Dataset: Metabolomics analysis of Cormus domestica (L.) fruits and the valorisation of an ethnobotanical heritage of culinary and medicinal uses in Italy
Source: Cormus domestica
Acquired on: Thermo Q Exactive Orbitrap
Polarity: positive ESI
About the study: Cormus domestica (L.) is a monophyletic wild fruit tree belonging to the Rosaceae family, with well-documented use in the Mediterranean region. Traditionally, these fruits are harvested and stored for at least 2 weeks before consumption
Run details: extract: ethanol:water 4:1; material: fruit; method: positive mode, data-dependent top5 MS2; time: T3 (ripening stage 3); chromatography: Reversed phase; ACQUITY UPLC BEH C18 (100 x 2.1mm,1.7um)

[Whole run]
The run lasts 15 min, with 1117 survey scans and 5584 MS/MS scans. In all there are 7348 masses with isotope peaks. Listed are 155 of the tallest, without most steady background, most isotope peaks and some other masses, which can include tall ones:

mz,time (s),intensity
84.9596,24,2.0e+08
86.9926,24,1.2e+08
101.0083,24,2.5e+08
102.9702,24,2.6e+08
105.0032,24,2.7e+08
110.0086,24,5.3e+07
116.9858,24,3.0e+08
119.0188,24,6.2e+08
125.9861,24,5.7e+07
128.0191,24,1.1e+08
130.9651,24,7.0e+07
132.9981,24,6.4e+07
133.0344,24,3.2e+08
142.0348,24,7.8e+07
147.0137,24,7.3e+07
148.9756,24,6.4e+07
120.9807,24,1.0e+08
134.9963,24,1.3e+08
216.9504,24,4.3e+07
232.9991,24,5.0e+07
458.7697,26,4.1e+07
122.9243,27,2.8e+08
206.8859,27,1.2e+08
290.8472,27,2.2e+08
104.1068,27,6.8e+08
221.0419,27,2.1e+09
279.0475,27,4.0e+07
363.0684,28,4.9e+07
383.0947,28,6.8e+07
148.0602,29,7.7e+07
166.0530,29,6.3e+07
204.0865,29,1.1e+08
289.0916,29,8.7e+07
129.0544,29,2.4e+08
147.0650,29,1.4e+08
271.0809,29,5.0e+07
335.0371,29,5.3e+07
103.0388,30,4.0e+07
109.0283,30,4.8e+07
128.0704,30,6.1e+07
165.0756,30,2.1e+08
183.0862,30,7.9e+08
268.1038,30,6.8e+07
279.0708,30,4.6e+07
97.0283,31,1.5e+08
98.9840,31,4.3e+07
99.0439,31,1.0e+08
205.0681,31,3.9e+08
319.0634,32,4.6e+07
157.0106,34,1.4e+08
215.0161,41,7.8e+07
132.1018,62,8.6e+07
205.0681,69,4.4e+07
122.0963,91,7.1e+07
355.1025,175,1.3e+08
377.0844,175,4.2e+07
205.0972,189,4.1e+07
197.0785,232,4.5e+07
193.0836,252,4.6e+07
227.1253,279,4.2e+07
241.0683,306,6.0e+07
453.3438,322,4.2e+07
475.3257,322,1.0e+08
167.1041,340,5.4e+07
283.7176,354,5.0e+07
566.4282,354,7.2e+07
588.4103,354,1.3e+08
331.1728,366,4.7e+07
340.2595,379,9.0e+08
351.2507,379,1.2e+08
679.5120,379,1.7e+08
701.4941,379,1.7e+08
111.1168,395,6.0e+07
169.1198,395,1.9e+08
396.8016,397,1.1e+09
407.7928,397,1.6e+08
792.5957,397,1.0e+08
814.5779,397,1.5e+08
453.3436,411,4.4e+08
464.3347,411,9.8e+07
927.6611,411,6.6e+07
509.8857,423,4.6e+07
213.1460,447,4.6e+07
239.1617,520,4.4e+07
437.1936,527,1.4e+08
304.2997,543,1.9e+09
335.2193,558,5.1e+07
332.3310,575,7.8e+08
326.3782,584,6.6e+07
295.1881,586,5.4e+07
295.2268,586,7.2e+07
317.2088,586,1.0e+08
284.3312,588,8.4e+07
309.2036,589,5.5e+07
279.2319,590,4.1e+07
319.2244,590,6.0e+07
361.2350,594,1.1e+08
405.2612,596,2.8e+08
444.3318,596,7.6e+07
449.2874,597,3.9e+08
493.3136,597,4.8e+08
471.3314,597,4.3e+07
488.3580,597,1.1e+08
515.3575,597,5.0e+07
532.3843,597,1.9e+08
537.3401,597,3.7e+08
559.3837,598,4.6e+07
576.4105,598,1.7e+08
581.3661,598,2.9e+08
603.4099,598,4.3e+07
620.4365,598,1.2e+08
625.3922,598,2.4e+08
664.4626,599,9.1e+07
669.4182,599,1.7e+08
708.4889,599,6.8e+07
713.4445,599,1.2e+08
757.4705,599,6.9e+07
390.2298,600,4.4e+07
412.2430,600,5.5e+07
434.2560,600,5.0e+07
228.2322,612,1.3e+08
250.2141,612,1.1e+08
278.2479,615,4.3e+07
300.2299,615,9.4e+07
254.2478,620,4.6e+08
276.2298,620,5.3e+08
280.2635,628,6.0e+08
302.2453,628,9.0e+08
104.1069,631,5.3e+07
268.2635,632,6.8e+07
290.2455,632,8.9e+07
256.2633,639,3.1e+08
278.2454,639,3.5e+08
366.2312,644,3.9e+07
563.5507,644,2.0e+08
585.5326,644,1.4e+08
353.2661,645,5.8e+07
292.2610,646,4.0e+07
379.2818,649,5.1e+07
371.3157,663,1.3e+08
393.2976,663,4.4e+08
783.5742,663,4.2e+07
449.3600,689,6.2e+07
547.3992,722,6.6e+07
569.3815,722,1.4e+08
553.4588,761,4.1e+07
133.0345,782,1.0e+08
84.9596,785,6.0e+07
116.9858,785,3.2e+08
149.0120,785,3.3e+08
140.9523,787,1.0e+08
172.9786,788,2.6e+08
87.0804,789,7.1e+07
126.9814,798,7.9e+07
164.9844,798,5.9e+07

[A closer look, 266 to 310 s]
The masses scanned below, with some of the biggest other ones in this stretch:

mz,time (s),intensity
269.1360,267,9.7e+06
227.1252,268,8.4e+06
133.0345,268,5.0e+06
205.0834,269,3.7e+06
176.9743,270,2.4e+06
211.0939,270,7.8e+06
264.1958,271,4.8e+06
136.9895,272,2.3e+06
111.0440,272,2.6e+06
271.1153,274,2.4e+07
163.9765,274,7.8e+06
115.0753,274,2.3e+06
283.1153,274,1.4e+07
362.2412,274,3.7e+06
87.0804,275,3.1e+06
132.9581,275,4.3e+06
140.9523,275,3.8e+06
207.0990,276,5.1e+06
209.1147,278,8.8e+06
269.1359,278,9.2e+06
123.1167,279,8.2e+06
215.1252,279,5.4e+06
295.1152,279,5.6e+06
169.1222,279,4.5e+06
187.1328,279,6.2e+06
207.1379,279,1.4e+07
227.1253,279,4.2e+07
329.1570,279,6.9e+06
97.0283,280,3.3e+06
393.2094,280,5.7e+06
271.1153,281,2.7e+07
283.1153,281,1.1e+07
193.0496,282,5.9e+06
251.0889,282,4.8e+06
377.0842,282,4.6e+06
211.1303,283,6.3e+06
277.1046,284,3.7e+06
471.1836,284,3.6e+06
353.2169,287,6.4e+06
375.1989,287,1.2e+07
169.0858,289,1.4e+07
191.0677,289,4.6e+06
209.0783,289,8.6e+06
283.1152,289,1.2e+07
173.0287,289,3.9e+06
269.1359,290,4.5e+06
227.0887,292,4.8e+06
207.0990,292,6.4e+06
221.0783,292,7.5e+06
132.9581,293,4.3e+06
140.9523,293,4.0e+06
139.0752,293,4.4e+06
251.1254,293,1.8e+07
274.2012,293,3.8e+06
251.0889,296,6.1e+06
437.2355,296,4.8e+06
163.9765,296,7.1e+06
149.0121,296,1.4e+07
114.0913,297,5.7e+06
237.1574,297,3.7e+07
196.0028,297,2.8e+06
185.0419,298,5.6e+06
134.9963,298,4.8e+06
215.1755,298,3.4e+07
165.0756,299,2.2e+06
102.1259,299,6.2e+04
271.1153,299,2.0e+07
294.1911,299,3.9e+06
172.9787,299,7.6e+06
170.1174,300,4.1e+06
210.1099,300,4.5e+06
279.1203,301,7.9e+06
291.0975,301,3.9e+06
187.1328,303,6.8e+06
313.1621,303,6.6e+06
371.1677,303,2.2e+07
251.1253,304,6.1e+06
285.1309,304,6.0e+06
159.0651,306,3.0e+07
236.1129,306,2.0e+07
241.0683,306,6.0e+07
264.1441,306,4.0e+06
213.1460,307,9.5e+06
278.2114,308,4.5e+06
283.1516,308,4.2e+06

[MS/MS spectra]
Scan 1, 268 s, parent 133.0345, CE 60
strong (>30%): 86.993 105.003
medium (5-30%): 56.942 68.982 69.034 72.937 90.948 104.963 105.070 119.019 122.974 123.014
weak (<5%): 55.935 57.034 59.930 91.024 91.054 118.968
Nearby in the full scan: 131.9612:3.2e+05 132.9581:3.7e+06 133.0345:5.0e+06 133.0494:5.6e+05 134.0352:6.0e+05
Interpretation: Likely magnesium adduct ion: MgC3H9O4+. The spectrum may be mixed.

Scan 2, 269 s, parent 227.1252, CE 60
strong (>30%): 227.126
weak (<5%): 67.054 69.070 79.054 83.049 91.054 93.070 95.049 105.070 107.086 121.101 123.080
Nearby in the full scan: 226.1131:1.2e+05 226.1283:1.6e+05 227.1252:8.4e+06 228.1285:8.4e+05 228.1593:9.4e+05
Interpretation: Ion C10H20NaO4+, likely [M+Na]+ of C10H20O4; structure open.
Peaks:
- 227.126 C10H20NaO4+ precursor
- 123.080 C8H11O+
- 121.101 C9H13+
- 107.086 C8H11+
- 105.070 C8H9+
- 95.049 C6H7O+
- 93.070 C7H9+
- 91.054 C7H7+
- 83.049 C5H7O+
- 79.054 C6H7+
- 69.070 C5H9+
- 67.054 C5H7+

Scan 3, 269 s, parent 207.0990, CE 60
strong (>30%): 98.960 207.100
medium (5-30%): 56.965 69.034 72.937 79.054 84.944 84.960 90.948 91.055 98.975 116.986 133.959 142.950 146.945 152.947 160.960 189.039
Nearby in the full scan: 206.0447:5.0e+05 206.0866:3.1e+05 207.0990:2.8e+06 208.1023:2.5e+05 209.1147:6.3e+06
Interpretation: Best ion formula, uncertain: C10H16NaO3+. A better scan would help confirm this. Some main peaks are unassigned, so the spectrum may be mixed.

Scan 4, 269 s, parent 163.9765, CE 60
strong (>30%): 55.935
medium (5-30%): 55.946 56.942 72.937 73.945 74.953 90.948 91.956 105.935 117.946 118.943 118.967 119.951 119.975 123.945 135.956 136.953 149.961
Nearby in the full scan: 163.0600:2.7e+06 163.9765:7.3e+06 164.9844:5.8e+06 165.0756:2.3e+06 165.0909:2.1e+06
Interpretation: Likely inorganic or metal-containing ion.

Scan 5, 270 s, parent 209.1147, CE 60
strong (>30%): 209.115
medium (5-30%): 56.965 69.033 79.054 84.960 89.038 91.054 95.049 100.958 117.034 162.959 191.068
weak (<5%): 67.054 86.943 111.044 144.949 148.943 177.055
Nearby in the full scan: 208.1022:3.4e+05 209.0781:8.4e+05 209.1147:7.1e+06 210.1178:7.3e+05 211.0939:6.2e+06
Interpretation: Best ion formula, uncertain: C10H18NaO3+.

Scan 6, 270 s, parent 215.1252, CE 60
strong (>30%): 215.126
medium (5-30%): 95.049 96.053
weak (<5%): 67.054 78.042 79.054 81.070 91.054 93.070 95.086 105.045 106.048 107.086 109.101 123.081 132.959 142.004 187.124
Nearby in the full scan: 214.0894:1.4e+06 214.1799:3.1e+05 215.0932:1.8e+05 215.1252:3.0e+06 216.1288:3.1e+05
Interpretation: Fragments with one fitting formula: 105.045 C6H5N2+.

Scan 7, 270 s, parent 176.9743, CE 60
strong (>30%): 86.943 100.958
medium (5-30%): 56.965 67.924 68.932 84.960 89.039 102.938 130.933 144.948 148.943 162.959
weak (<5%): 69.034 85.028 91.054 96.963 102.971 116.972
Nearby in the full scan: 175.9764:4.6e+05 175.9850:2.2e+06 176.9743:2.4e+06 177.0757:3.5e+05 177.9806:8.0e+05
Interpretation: Likely inorganic or metal-containing ion.

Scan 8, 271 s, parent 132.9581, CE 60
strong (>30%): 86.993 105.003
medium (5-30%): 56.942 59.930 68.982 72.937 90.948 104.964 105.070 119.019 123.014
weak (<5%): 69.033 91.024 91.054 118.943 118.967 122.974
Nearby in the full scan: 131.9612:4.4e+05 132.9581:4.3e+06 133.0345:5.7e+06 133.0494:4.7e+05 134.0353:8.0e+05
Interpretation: Not annotated. The spectrum may be mixed.

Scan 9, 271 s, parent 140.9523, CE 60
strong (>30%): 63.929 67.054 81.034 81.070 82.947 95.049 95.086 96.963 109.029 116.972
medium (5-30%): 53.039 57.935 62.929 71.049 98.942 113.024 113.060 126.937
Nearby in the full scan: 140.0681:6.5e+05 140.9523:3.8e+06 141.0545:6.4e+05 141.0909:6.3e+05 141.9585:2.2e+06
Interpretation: Precursor loses C2H2O to 98.942, CO2 to 96.963.

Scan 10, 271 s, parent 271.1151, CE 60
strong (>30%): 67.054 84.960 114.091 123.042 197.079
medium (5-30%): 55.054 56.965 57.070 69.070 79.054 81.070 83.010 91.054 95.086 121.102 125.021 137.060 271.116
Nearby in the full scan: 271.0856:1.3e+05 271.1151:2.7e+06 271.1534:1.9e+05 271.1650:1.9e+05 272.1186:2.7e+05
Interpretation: Best ion formula, uncertain: C11H20NaO6+.
Peaks:
- 271.116 C11H20NaO6+ precursor
- 197.079 C8H14NaO4+ (loss of C3H6O2)
- 137.060 C8H9O2+
- 125.021 C4H6NaO3+
- 123.042 C5H8NaO2+
- 121.102 C9H13+
- 95.086 C7H11+
- 91.054 C7H7+
- 83.010 C2H4NaO2+
- 81.070 C6H9+
- 79.054 C6H7+
- 69.070 C5H9+
- 67.054 C5H7+
- 57.070 C4H9+
- 55.054 C4H7+

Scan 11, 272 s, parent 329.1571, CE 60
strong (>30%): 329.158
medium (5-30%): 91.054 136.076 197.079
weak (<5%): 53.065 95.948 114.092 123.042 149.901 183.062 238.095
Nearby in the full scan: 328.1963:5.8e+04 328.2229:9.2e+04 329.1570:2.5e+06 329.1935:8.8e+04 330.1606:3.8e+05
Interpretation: Ion C14H26NaO7+, likely [M+Na]+ of C14H26O7; structure open. A better scan would help confirm this.
Peaks:
- 329.158 C14H26NaO7+ precursor
- 197.079 C8H14NaO4+
- 183.062 C7H12NaO4+
- 123.042 C5H8NaO2+
- 91.054 C7H7+

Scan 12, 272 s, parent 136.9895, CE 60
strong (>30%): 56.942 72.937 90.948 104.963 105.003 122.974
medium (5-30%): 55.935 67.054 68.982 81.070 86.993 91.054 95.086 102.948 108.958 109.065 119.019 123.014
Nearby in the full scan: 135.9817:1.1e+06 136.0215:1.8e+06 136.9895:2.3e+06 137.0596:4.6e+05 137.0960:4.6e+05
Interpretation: Likely inorganic or metal-containing ion.

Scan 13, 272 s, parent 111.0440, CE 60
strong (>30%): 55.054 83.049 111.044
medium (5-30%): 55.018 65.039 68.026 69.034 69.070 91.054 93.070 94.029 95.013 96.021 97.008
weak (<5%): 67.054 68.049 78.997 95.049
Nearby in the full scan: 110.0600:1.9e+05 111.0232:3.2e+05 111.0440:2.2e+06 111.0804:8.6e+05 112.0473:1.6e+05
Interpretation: Ion C6H7O2+, likely [M+H]+ of C6H6O2; structure open.
Peaks:
- 111.044 C6H7O2+ precursor
- 96.021 C5H4O2+•
- 95.013 C5H3O2+ (loss of CH4)
- 83.049 C5H7O+ (loss of CO)
- 69.034 C4H5O+ (loss of C2H2O)
- 67.054 C5H7+ (loss of CO2)
- 65.039 C5H5+ (loss of CH2O2)
- 55.054 C4H7+ (loss of C2O2)
- 55.018 C3H3O+ (loss of C3H4O)
Possible structures for C6H6O2 [M+H]+ (probability):
- 2-Acetylfuran, CC(=O)c1ccco1 (0.06)
- Hydroquinone, Oc1ccc(O)cc1 (0.06)
- Resorcinol, Oc1cccc(O)c1 (0.06)
- Catechol, Oc1ccccc1O (0.04)
- something else (0.78)

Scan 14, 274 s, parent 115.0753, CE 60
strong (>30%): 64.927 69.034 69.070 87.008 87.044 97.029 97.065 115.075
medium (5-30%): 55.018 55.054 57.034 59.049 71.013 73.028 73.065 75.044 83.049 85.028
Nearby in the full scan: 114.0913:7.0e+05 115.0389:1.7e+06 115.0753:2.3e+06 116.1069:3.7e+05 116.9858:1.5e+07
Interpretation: Ion formula C6H11O2+; adduct and structure open.
Peaks:
- 115.075 C6H11O2+ precursor
- 97.065 C6H9O+ (loss of H2O)
- 87.044 C4H7O2+ (loss of C2H4)
- 85.028 C4H5O2+ (loss of C2H6)
- 83.049 C5H7O+ (loss of CH4O)
- 75.044 C3H7O2+ (loss of C3H4)
- 73.065 C4H9O+ (loss of C2H2O)
- 73.028 C3H5O2+ (loss of C3H6)
- 71.013 C3H3O2+ (loss of C3H8)
- 69.070 C5H9+ (loss of CH2O2)
- 69.034 C4H5O+ (loss of C2H6O)
- 59.049 C3H7O+ (loss of C3H4O)
- 57.034 C3H5O+ (loss of C3H6O)
- 55.054 C4H7+ (loss of C2H4O2)
- 55.018 C3H3O+ (loss of C3H8O)

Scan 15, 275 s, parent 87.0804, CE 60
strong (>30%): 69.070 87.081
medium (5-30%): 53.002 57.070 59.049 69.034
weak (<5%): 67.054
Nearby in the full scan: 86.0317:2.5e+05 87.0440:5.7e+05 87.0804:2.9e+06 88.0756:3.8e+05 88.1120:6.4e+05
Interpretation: Ion C5H11O+, likely [M+H]+ of C5H10O; structure open.
Peaks:
- 87.081 C5H11O+ precursor
- 69.070 C5H9+ (loss of H2O)
- 59.049 C3H7O+ (loss of C2H4)
- 57.070 C4H9+ (loss of CH2O)
Possible structures for C5H10O [M+H]+ (probability):
- Cyclopentanol, OC1CCCC1 (0.25)
- 2-Methyltetrahydrofuran, CC1CCCO1 (0.05)
- Isoprenol, C=C(C)CCO (0.04)
- Tetrahydropyran, C1CCOCC1 (0.03)
- something else (0.63)

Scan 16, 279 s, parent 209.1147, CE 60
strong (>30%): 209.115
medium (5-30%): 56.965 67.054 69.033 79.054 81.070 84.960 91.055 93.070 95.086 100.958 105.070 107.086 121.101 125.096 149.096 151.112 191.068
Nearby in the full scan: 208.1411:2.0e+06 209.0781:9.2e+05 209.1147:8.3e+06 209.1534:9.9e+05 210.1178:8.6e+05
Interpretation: Ion formula C10H18NaO3+; adduct and structure open. Another ion of the same compound would help confirm this.
Peaks:
- 209.115 C10H18NaO3+ precursor
- 151.112 C10H15O+
- 149.096 C10H13O+
- 125.096 C8H13O+ (loss of C2H5NaO2)
- 121.101 C9H13+
- 107.086 C8H11+
- 105.070 C8H9+
- 95.086 C7H11+
- 93.070 C7H9+
- 91.055 C7H7+
- 81.070 C6H9+
- 79.054 C6H7+
- 69.033 C4H5O+
- 67.054 C5H7+

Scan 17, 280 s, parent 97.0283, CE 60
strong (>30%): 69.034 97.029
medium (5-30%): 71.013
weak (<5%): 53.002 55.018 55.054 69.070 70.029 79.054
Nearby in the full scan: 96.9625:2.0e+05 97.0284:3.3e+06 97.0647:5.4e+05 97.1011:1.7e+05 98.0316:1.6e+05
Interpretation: Ion formula C5H5O2+; adduct and structure open.
Peaks:
- 97.029 C5H5O2+ precursor
- 71.013 C3H3O2+ (loss of C2H2)
- 69.034 C4H5O+ (loss of CO)
- 55.018 C3H3O+ (loss of C2H2O)
- 53.002 C3HO+ (loss of C2H4O)

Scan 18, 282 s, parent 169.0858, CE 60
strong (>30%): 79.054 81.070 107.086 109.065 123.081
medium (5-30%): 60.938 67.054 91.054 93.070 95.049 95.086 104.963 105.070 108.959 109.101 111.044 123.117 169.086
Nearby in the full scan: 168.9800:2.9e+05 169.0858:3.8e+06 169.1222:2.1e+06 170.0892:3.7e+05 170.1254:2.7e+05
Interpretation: Ion C9H13O3+, likely [M+H]+ of C9H12O3; structure open.
Peaks:
- 169.086 C9H13O3+ precursor
- 123.081 C8H11O+ (loss of CH2O2)
- 111.044 C6H7O2+ (loss of C3H6O)
- 109.065 C7H9O+ (loss of C2H4O2)
- 107.086 C8H11+ (loss of CH2O3)
- 105.070 C8H9+ (loss of CH2O2 + H2O)
- 95.086 C7H11+ (loss of C2H2O3)
- 95.049 C6H7O+ (loss of C3H6O2)
- 93.070 C7H9+ (loss of C2H4O3)
- 91.054 C7H7+ (loss of C2H6O3)
- 81.070 C6H9+ (loss of C3H4O3)
- 79.054 C6H7+ (loss of C3H6O3)
- 67.054 C5H7+
Possible structures for C9H12O3 [M+H]+ (probability):
- 3-methyl-2-(3-oxobutyl)-2H-furan-5-one, CC(=O)CCC1OC(=O)C=C1C (0.18)
- 3,5-dimethyl-5-(2-oxopropyl)furan-2-one, CC(=O)CC1(C)C=C(C)C(=O)O1 (0.03)
- something else (0.79)

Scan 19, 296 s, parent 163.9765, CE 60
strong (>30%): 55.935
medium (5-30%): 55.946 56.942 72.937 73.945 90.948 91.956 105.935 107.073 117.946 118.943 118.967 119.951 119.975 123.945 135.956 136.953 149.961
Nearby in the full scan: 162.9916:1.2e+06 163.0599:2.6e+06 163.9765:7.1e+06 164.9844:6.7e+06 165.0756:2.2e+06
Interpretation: Likely inorganic or metal-containing ion.

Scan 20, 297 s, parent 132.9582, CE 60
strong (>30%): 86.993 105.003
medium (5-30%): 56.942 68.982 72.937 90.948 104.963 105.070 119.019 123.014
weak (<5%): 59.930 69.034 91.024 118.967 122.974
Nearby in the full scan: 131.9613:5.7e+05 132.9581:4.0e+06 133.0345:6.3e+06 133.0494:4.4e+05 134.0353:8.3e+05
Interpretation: Unknown. The spectrum may be mixed.

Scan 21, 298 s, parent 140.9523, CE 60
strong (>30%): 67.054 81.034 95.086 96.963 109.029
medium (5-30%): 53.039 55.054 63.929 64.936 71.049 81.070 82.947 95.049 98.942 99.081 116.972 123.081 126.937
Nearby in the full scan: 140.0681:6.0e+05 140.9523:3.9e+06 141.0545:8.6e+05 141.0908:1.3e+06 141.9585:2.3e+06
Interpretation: Precursor loses C2H2O to 98.942, CO2 to 96.963.

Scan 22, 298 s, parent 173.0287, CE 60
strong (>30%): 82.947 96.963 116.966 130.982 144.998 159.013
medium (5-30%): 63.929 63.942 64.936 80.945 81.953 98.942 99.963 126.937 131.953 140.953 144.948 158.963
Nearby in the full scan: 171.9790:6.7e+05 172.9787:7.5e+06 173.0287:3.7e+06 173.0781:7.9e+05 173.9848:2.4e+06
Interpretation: Likely inorganic or metal-containing ion. The spectrum may be mixed.

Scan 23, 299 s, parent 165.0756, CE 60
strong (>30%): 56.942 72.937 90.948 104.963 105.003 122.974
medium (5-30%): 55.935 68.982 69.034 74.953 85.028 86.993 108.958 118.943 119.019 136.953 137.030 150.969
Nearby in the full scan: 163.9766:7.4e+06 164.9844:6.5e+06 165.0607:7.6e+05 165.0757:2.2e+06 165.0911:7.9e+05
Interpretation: Ion C6H13O5+, likely [M+H]+ of C6H12O5; structure open. Some main peaks are unassigned, so the spectrum may be mixed. The spectrum may be mixed.

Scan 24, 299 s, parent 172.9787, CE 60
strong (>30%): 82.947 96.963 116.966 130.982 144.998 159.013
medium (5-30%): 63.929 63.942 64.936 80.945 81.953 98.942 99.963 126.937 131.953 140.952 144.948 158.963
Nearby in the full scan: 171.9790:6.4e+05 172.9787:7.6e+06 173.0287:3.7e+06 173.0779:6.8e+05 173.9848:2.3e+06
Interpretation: Likely inorganic or metal-containing ion.

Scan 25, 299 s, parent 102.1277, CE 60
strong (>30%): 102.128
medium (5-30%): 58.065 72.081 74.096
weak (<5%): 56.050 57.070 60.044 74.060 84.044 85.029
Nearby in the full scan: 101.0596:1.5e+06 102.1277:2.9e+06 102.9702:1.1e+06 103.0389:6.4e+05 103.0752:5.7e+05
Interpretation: [M+H]+ of C6H15N; best candidate, uncertain: Triethylamine, CCN(CC)CC. Likely class: Organonitrogen compounds.
Peaks:
- 102.128 C6H16N+ precursor
- 74.096 C4H12N+ (loss of C2H4)
- 72.081 C4H10N+ (loss of C2H6)
- 58.065 C3H8N+ (loss of C3H8)
- 57.070 C4H9+ (loss of C2H7N)
Possible structures for C6H15N [M+H]+ (probability):
- Triethylamine, CCN(CC)CC (0.62)
- something else (0.38)

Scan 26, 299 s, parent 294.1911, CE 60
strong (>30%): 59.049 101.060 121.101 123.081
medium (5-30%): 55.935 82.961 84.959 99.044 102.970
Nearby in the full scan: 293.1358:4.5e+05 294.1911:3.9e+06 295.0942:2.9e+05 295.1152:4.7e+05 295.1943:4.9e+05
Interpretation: Best ion formula, uncertain: C13H28NO6+. This spectrum alone may not be enough to confirm it.
Peaks:
- 123.081 C8H11O+
- 121.101 C9H13+
- 101.060 C5H9O2+
- 99.044 C5H7O2+
- 59.049 C3H7O+

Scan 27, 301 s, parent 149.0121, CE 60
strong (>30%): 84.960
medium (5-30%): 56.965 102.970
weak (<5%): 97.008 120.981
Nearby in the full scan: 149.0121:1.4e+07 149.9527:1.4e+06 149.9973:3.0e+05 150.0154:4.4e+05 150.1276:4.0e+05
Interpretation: Likely calcium adduct ion: CaC3H9O4+.

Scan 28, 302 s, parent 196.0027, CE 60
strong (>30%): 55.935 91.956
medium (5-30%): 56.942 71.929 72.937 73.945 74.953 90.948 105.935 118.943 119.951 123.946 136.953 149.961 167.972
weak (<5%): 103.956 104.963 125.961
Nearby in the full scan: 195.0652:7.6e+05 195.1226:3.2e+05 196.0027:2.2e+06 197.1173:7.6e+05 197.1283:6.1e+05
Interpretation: Likely inorganic or metal-containing ion.

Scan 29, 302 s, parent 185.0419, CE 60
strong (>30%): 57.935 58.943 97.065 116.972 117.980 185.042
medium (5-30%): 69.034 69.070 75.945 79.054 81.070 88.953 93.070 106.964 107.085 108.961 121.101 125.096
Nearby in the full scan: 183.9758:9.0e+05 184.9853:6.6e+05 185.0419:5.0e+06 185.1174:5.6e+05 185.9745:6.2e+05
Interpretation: Best ion formula, uncertain: C6H10NaO5+. Some main peaks are unassigned, so the spectrum may be mixed.

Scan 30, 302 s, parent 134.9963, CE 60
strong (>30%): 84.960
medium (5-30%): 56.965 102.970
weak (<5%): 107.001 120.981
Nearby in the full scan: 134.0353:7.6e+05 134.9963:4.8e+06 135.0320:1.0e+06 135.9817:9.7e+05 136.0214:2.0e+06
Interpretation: Likely calcium adduct ion: CaC2H7O4+.

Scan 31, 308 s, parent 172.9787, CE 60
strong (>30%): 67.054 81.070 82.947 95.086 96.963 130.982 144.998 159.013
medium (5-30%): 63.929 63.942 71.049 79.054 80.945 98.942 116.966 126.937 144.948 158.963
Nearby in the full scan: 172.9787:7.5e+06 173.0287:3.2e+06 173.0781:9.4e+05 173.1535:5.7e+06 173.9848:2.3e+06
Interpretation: Likely inorganic or metal-containing ion. The spectrum may be mixed.

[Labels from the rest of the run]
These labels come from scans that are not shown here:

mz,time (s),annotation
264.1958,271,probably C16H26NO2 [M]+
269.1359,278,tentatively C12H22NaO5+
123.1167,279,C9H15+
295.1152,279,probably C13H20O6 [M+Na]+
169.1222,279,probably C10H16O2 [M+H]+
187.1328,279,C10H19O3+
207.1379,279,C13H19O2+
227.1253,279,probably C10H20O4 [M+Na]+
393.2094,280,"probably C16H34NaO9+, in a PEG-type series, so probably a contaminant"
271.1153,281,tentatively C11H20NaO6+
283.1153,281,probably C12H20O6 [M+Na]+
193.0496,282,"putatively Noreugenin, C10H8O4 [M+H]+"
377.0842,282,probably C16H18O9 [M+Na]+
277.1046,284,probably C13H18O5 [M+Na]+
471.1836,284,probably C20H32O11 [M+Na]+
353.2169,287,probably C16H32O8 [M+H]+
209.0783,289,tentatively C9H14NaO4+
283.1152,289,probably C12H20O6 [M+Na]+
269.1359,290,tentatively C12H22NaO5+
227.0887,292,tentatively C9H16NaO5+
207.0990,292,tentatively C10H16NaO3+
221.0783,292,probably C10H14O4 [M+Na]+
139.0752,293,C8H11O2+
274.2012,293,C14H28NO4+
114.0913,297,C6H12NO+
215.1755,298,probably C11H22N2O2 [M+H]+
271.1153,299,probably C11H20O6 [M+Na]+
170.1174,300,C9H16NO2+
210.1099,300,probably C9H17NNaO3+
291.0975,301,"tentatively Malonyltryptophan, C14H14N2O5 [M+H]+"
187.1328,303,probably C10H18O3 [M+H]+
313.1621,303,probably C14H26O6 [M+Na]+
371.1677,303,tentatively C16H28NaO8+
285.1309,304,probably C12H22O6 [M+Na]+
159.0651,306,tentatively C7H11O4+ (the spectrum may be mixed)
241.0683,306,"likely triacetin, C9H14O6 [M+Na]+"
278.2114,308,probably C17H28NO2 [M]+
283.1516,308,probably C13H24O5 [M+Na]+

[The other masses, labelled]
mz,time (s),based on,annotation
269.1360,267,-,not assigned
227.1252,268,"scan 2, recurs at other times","probably C10H20O4 [M+Na]+ (perhaps background, or a peak's tail)"
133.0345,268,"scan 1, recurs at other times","probably a magnesium adduct ion (perhaps background, or a peak's tail)"
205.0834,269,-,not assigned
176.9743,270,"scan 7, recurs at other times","probably an inorganic or metal-containing ion (perhaps background, or a peak's tail)"
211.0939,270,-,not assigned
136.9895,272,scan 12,probably an inorganic or metal-containing ion
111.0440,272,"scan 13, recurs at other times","probably C6H6O2 [M+H]+ (perhaps background, or a peak's tail)"
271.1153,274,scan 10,tentatively C11H20NaO6+
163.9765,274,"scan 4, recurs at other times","probably an inorganic or metal-containing ion (perhaps background, or a peak's tail)"
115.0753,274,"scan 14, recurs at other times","C6H11O2+ (perhaps background, or a peak's tail)"
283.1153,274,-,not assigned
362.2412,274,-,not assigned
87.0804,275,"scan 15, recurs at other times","probably C5H10O [M+H]+ (perhaps background, or a peak's tail)"
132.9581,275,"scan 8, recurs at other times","not assigned (perhaps background, or a peak's tail)"
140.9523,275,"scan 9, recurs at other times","not assigned (perhaps background, or a peak's tail)"
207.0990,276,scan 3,tentatively C10H16NaO3+ (the spectrum may be mixed)
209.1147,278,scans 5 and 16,tentatively C10H18NaO3+
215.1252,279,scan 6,not assigned
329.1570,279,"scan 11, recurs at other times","probably C14H26O7 [M+Na]+ (perhaps background, or a peak's tail)"
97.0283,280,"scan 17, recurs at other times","C5H5O2+ (perhaps background, or a peak's tail)"
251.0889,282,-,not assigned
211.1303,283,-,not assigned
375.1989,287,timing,probably [M+Na]+ of the molecule that gives 353.2169 (C16H32O8)
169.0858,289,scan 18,probably C9H12O3 [M+H]+
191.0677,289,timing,probably [M+Na]+ of the molecule that gives 169.0858 (C9H12O3)
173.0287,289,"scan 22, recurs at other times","probably an inorganic or metal-containing ion (perhaps background, or a peak's tail)"
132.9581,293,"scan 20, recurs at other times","not assigned (perhaps background, or a peak's tail)"
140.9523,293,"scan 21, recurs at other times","not assigned (perhaps background, or a peak's tail)"
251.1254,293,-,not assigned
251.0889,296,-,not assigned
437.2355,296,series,"probably a PEG-type polymer or detergent, in a series with steps of C2H4O"
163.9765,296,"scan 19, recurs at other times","probably an inorganic or metal-containing ion (perhaps background, or a peak's tail)"
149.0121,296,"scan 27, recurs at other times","probably a calcium adduct ion (perhaps background, or a peak's tail)"
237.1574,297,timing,probably [M+Na]+ of the molecule that gives 215.1755 (C11H22N2O2)
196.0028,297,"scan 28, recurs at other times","probably an inorganic or metal-containing ion (perhaps background, or a peak's tail)"
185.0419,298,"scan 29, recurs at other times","tentatively C6H10NaO5+ (the spectrum may be mixed) (perhaps background, or a peak's tail)"
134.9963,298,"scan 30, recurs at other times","probably a calcium adduct ion (perhaps background, or a peak's tail)"
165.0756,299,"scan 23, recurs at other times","probably C6H12O5 [M+H]+ (the spectrum may be mixed) (perhaps background, or a peak's tail)"
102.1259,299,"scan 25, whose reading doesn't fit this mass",not assigned
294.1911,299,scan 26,tentatively C13H28NO6+
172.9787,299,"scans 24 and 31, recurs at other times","probably an inorganic or metal-containing ion (perhaps background, or a peak's tail)"
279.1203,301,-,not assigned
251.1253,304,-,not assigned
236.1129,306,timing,probably [M+NH4]+ of the molecule that gives 241.0683 (likely triacetin)
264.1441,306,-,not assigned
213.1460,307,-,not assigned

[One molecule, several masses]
- At 287 s, 2 masses probably come from one molecule, C16H32O8: 353.2169 [M+H]+ and 375.1989 [M+Na]+.
- At 289 s, 2 masses probably come from one molecule, C9H12O3: 169.0858 [M+H]+ and 191.0677 [M+Na]+.
- At 298 s, 2 masses probably come from one molecule, C11H22N2O2: 215.1755 [M+H]+ and 237.1574 [M+Na]+.
- At 306 s, 2 masses probably come from one molecule, likely triacetin (C9H14O6): 241.0683 [M+Na]+ and 236.1129 [M+NH4]+.